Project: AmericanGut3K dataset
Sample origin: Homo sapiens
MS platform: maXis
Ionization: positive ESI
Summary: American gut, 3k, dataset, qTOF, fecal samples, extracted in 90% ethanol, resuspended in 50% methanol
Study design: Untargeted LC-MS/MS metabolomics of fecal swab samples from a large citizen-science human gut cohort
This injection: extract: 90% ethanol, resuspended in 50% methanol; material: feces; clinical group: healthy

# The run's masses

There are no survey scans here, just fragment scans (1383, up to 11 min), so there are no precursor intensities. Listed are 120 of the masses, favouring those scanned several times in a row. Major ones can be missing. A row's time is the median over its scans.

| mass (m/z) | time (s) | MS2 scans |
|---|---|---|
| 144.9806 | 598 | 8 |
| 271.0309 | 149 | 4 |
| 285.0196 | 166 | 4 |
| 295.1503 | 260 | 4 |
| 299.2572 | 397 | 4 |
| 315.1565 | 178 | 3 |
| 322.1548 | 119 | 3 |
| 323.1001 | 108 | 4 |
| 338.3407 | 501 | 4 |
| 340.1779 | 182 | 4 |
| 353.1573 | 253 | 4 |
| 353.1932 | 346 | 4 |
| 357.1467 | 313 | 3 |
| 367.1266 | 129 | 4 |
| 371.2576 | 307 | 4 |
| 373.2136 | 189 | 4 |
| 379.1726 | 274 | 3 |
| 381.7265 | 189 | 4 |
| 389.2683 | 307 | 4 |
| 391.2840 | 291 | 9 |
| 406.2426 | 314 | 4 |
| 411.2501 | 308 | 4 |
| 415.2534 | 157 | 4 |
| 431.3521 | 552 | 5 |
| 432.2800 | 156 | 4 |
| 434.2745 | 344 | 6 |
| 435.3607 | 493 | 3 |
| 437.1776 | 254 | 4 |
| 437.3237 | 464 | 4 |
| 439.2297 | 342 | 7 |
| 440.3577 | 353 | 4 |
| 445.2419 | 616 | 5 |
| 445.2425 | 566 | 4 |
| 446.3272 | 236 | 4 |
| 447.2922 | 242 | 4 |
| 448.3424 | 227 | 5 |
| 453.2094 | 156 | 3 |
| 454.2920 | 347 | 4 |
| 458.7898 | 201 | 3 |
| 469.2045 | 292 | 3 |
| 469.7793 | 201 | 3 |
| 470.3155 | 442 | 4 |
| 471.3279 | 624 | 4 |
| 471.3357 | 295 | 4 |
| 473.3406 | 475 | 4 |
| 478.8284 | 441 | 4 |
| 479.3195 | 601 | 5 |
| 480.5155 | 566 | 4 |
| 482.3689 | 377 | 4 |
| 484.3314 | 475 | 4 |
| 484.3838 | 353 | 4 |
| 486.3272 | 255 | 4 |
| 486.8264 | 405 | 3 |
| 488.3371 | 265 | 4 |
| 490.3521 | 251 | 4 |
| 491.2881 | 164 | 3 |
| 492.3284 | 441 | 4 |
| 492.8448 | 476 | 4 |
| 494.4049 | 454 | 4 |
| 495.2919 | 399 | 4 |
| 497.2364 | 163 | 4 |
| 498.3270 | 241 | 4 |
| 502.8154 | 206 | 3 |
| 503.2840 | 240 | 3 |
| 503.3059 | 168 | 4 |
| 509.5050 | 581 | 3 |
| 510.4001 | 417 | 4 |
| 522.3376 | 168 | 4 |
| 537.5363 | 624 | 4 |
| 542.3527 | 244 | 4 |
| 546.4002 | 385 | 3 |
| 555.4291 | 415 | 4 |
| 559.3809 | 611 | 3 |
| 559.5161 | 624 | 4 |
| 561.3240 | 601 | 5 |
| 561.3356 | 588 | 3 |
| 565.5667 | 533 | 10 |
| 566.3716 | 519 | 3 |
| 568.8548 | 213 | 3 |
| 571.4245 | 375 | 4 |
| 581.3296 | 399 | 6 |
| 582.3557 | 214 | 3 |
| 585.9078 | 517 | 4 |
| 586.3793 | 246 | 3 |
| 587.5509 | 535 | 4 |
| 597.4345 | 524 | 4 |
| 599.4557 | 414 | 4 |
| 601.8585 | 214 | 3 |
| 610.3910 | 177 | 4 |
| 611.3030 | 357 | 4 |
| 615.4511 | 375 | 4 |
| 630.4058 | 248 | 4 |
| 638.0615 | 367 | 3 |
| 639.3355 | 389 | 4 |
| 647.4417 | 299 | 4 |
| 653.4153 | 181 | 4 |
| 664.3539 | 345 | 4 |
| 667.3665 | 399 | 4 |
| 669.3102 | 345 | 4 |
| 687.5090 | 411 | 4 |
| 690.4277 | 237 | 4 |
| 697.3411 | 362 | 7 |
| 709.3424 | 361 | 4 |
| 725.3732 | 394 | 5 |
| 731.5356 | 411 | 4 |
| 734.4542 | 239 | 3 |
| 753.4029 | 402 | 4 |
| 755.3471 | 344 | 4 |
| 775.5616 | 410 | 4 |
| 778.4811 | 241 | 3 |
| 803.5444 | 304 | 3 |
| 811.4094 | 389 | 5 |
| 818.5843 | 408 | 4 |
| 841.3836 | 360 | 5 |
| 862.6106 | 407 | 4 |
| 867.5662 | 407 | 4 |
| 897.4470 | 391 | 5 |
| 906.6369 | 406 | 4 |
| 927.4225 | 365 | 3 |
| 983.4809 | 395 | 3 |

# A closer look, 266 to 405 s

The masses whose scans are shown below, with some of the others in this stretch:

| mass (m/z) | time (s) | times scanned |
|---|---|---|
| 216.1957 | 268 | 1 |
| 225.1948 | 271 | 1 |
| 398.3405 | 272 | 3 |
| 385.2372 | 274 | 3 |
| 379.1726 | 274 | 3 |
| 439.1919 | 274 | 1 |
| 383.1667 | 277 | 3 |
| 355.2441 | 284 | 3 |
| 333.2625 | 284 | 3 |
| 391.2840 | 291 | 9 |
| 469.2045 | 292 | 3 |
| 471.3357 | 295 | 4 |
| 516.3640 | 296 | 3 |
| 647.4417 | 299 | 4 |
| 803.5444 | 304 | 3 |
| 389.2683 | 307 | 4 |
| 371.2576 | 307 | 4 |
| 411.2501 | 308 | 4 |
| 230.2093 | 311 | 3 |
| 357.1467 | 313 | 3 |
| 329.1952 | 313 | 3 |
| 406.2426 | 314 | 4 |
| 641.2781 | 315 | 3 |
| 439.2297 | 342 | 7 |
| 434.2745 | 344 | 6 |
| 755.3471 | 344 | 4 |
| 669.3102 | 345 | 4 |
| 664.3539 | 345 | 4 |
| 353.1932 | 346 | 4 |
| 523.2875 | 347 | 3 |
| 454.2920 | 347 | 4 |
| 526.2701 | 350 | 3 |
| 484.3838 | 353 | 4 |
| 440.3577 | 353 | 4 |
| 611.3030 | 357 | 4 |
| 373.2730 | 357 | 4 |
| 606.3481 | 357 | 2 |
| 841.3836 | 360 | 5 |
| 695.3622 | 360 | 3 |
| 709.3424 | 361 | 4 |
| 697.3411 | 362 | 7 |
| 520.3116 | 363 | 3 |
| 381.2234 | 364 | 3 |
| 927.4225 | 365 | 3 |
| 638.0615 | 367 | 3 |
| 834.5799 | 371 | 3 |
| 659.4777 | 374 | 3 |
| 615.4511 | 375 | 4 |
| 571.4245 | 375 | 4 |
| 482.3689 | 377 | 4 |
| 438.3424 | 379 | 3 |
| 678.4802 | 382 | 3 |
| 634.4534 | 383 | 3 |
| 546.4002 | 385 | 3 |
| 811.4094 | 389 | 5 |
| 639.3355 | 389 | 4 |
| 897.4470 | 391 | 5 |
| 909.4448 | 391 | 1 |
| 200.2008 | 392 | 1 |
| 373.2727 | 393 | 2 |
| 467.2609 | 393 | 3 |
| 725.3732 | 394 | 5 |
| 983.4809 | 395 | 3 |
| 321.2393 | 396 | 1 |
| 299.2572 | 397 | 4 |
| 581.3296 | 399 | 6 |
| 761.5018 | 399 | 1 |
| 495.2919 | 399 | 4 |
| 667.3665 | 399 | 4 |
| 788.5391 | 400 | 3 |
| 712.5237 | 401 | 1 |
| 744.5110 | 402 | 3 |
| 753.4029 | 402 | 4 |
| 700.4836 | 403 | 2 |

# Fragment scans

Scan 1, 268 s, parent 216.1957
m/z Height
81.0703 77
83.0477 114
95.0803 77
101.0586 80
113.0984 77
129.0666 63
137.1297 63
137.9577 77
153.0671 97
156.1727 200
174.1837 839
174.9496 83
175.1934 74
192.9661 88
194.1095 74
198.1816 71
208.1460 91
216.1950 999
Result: Ion formula C12H26NO2+; adduct and structure open. This scan alone may not settle the call.

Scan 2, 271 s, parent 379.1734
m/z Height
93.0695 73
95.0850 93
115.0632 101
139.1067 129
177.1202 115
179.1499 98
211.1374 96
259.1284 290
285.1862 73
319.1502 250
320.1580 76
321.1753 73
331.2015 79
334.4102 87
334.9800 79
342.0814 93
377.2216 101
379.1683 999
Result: Losses from the precursor: C2H4O2 to 319.1502. Small ions: 95.0850 C7H11+, 93.0695 C7H9+. No formula scored well. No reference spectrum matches.

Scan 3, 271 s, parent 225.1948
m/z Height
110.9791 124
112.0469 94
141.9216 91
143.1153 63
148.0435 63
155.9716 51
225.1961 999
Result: Ion formula probably C13H25N2O+. This scan alone may not settle the call.

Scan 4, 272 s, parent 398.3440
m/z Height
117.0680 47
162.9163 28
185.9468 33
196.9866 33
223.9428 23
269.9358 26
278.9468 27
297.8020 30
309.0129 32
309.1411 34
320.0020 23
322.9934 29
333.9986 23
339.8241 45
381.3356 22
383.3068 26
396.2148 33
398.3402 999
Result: Ion formula probably C27H44NO+. This scan alone may not settle the call.

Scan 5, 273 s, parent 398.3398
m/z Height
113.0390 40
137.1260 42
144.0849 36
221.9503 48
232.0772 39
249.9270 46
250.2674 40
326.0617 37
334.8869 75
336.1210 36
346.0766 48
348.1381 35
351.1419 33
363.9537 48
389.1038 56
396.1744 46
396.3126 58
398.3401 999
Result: Ion formula probably C27H44NO+. This scan alone may not settle the call.

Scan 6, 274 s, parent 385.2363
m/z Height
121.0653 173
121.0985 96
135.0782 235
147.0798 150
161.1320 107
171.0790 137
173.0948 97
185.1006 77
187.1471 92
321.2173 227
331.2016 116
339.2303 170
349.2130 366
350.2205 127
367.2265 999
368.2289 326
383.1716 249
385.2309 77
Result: Ion formula C24H33O4+; adduct and structure open. This scan alone may not settle the call.
Annotated peaks:
- 121.0653 C8H9O+
- 147.0798 C10H11O+
- 161.1320 C12H17+
- 171.0790 C12H11O+
- 173.0948 C12H13O+
- 187.1471 C14H19+
- 339.2303 C23H31O2+
- 367.2265 C24H31O3+

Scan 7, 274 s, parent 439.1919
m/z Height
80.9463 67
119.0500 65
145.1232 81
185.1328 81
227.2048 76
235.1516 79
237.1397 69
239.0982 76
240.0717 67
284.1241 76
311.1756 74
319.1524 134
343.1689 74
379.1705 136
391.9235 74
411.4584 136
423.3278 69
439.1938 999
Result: Ion formula C20H32NaO9+; adduct and structure open. This scan alone may not settle the call.

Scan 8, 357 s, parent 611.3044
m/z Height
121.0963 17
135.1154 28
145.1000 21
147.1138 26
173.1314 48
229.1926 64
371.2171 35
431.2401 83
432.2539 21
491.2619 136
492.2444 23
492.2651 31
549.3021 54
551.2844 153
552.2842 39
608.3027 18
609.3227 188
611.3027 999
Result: Ion formula probably C29H48NaO12+. This scan alone may not settle the call.
Annotated peaks:
- 145.1000 C11H13+
- 173.1314 C13H17+
- 371.2171 C21H32NaO4+
- 431.2401 C23H36NaO6+
- 549.3021 C28H46NaO9+
- 611.3027 C29H48NaO12+ precursor

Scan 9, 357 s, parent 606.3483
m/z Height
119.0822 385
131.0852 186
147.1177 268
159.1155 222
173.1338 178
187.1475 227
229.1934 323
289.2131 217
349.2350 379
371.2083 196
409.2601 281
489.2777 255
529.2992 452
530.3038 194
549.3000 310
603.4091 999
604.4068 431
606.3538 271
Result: Ion formula probably C29H52NO12+. This scan alone may not settle the call.

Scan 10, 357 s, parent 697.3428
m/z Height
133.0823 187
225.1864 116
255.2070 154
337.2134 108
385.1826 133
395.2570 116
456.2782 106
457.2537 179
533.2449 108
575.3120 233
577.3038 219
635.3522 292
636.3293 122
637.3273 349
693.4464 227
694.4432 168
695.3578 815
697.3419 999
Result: Ion formula probably C33H54NaO14+. This scan alone may not settle the call.

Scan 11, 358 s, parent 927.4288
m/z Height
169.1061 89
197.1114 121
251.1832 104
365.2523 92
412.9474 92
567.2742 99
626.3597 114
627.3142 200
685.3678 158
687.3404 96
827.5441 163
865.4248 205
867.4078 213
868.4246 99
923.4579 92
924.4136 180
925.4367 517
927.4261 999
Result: Ion formula probably C47H68NaO17+. This scan alone may not settle the call.

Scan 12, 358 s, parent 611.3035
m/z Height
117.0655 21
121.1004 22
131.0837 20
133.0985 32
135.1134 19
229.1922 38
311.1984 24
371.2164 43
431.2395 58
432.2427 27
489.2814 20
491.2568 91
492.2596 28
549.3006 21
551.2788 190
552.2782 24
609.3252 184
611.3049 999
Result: Ion formula probably C29H48NaO12+. This scan alone may not settle the call.
Annotated peaks:
- 121.1004 C9H13+
- 371.2164 C21H32NaO4+
- 431.2395 C23H36NaO6+
- 549.3006 C28H46NaO9+
- 551.2788 C27H44NaO10+
- 611.3049 C29H48NaO12+ precursor

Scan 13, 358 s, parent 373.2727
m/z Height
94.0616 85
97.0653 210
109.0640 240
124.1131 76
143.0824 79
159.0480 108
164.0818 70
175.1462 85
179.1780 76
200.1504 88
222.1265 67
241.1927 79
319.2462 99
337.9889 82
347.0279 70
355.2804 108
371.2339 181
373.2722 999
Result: Ion formula probably C24H37O3+.

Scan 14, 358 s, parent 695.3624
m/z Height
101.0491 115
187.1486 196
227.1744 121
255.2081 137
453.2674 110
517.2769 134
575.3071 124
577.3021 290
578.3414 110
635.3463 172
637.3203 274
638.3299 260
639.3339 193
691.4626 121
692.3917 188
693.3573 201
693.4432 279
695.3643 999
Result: Ion formula probably C36H55O13+. This scan alone may not settle the call.

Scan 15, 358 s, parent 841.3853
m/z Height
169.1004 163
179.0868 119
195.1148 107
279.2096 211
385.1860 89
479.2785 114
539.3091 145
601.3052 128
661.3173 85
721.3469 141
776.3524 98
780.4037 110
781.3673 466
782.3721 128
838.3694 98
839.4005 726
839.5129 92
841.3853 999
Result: Ion formula probably C41H54N8NaO10+. This scan alone may not settle the call.
Annotated peaks:
- 169.1004 C13H13+
- 279.2096 C21H27+
- 776.3524 C37H51N7NaO10+
- 841.3853 C41H54N8NaO10+ precursor

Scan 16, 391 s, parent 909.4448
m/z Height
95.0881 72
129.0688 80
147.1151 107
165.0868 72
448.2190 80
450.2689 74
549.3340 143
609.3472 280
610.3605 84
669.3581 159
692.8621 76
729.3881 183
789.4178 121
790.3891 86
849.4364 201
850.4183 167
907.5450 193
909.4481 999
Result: Ion formula probably C44H70NaO18+. This scan alone may not settle the call.

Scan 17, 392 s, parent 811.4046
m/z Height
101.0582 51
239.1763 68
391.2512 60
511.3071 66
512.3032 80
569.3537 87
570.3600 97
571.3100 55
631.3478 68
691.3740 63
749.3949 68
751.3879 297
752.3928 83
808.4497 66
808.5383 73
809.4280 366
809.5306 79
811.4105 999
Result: Ion formula probably C41H63O16+. This scan alone may not settle the call.

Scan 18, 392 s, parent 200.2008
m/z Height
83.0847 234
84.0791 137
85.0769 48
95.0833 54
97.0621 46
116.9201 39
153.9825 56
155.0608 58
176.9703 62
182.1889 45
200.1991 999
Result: Likely formula C12H25NO ([M+H]+, ion C12H26NO+).

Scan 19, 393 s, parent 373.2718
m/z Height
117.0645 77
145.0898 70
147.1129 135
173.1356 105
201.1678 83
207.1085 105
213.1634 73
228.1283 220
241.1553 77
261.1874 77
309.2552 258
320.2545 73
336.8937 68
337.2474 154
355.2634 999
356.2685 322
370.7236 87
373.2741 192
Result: Ion formula probably C24H37O3+.
Annotated peaks:
- 213.1634 C16H21+
- 309.2552 C23H33+
- 355.2634 C24H35O2+
- 373.2741 C24H37O3+ precursor

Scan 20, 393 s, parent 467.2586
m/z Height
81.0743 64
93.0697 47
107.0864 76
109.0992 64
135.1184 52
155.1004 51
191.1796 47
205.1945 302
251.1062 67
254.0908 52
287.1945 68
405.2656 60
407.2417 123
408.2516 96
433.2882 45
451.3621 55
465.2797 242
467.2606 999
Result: Likely 1-oleoyl-2-methylglycero-3-phosphothionate, CCCCCCCCC=CCCCCCCCC(=O)OCC(COP(O)(O)=S)OC or a close isomer (C22H43O6PS, [M+H]+).

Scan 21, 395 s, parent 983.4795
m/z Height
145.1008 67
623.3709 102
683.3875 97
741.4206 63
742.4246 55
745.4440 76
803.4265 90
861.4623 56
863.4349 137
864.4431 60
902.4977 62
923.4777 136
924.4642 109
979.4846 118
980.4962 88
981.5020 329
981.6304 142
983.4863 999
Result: Ion formula probably C47H76NaO20+. This scan alone may not settle the call.

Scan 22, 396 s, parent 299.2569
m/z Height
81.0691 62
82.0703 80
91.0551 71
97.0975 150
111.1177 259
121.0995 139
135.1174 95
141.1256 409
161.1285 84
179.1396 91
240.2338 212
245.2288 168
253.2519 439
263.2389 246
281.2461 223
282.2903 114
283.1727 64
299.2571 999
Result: Ion formula C18H35O3+; adduct and structure open. This scan alone may not settle the call.

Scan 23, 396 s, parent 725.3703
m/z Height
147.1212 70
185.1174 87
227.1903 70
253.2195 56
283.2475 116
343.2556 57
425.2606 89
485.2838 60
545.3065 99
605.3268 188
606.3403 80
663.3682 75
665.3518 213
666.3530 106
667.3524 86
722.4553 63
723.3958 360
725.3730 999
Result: Ion formula probably C35H58NaO14+. This scan alone may not settle the call.

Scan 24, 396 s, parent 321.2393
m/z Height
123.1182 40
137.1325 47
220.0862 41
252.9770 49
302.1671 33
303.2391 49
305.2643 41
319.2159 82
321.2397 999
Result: Ion formula C18H34NaO3+; adduct and structure open. Another ion of the same compound would help confirm this.

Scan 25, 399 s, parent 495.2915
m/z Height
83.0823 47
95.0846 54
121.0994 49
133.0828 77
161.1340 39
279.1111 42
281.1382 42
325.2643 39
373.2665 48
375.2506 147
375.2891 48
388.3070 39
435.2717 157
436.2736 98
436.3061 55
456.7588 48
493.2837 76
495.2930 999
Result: Ion formula probably C25H44NaO8+. This scan alone may not settle the call.

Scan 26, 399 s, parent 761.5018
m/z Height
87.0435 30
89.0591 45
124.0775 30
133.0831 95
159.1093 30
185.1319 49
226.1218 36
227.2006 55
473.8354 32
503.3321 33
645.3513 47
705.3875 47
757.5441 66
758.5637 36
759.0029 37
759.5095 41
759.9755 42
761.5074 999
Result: Ion formula probably C40H73O13+. This scan alone may not settle the call.

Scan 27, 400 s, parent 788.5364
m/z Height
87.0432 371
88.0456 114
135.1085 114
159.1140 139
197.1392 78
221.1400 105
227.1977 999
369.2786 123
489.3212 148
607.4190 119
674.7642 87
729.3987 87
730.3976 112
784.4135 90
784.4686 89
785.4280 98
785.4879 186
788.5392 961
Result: Ion formula C38H78NO15+; adduct and structure open. This scan alone may not settle the call. Much of the strong signal is not assigned to this ion.

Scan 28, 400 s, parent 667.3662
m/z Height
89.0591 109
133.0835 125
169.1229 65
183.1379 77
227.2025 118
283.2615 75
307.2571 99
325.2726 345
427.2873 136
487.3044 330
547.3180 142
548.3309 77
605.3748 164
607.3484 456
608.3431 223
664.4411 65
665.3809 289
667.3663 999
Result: Losses from the precursor: C6H12O6 to 487.3044. Small ions: 169.1229 C10H17O2+, 89.0591 C4H9O2+. Possible markers: 89.0591 (polyethylene glycol unit). No formula scored well. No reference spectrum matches.

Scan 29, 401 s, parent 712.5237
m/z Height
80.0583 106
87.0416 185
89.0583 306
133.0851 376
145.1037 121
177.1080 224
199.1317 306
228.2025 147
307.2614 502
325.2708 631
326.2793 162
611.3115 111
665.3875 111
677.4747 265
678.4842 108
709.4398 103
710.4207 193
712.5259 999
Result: No formula scored well. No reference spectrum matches.

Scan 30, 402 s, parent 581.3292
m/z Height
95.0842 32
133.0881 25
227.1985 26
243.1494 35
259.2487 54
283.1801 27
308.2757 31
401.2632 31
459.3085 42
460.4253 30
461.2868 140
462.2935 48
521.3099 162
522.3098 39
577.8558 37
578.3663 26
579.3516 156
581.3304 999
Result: Ion formula probably C31H49O10+. This scan alone may not settle the call.

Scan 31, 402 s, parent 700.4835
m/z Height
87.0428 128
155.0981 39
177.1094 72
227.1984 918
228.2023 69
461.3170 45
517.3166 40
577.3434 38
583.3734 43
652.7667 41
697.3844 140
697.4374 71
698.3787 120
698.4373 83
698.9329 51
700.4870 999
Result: Ion formula C34H70NO13+; adduct and structure open. This scan alone may not settle the call.

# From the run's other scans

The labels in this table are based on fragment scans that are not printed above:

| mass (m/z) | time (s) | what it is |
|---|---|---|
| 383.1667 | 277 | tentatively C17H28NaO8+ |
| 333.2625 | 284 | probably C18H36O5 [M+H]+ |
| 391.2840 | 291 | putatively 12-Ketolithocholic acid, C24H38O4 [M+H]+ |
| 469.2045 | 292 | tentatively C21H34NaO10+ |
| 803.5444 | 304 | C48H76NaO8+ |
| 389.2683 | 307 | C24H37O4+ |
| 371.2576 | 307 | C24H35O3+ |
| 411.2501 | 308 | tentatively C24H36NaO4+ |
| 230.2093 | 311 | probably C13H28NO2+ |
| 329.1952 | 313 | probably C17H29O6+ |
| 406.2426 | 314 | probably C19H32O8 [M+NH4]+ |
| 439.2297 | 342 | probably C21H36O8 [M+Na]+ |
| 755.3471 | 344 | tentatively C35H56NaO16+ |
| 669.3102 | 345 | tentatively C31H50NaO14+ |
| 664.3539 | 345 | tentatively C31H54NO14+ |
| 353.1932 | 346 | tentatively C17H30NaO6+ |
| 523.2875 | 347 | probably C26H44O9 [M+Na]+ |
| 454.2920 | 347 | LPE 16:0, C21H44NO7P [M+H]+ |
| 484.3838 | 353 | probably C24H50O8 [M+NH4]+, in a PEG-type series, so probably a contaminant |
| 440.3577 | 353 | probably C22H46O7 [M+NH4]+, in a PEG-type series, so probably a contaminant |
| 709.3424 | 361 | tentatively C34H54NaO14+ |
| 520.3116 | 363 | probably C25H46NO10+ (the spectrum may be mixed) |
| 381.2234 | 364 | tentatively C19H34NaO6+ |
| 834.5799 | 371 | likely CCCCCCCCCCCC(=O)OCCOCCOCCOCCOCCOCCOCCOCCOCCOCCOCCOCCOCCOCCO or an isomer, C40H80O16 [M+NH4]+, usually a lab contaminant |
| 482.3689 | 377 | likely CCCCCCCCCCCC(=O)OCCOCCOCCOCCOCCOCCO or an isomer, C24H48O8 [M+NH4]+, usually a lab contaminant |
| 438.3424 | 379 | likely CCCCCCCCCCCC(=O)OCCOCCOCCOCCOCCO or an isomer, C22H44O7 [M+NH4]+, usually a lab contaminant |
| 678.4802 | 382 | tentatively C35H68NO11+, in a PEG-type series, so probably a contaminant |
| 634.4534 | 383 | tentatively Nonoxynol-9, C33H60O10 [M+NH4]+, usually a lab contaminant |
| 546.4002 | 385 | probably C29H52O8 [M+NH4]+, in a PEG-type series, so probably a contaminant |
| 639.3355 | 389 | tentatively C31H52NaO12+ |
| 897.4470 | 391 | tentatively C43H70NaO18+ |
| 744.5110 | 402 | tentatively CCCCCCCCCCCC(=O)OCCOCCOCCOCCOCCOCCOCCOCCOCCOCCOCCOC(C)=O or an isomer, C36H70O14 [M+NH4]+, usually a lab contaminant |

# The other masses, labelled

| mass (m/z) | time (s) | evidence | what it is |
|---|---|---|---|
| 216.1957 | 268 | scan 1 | probably C12H26NO2+ |
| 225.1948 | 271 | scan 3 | tentatively C13H25N2O+ |
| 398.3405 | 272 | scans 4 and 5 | tentatively C27H44NO+ |
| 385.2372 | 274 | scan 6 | probably C24H33O4+ |
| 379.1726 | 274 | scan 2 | unknown |
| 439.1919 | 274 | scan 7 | probably C20H32NaO9+ |
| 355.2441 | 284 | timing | probably [M+Na]+ of the molecule that gives 333.2625 (C18H36O5) |
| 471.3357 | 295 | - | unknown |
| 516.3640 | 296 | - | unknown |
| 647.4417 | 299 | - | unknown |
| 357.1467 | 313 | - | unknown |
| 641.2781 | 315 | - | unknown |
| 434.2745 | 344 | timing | probably [M+NH4]+ of the molecule that gives 439.2297 (C21H36O8) |
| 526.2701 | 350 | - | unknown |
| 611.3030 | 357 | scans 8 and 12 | tentatively C29H48NaO12+ |
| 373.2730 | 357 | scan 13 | tentatively C24H37O3+ |
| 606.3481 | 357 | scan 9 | tentatively C29H52NO12+ |
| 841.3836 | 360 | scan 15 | tentatively C41H54N8NaO10+ |
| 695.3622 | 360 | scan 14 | tentatively C36H55O13+ |
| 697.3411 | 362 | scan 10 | tentatively C33H54NaO14+ |
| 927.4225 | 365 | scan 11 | tentatively C47H68NaO17+ |
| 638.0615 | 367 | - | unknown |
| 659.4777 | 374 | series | probably a PEG-type polymer or detergent, in a series with steps of C2H4O |
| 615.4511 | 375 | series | probably a PEG-type polymer or detergent, in a series with steps of C2H4O |
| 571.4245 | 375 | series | probably a PEG-type polymer or detergent, in a series with steps of C2H4O |
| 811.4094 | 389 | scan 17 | tentatively C41H63O16+ |
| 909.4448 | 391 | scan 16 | tentatively C44H70NaO18+ |
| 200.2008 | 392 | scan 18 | probably C12H25NO [M+H]+ |
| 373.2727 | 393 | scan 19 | tentatively C24H37O3+ |
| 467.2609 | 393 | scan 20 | likely 1-oleoyl-2-methylglycero-3-phosphothionate or an isomer, C22H43O6PS [M+H]+ |
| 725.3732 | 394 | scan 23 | tentatively C35H58NaO14+ |
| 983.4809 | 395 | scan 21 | tentatively C47H76NaO20+ |
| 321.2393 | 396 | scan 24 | probably C18H34NaO3+ |
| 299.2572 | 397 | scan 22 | probably C18H35O3+ |
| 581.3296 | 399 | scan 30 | tentatively C31H49O10+ |
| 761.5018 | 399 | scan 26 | tentatively C40H73O13+ |
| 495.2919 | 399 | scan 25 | tentatively C25H44NaO8+ |
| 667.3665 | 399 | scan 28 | unknown |
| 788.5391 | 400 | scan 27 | probably C38H78NO15+ (the spectrum may be mixed) |
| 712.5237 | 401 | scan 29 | unknown |
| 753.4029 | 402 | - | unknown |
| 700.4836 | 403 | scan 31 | probably C34H70NO13+ |

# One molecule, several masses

- At 284 s, 2 masses probably come from one molecule, C18H36O5: 333.2625 [M+H]+ and 355.2441 [M+Na]+.
- At 342 s, 2 masses probably come from one molecule, C21H36O8: 439.2297 [M+Na]+ and 434.2745 [M+NH4]+.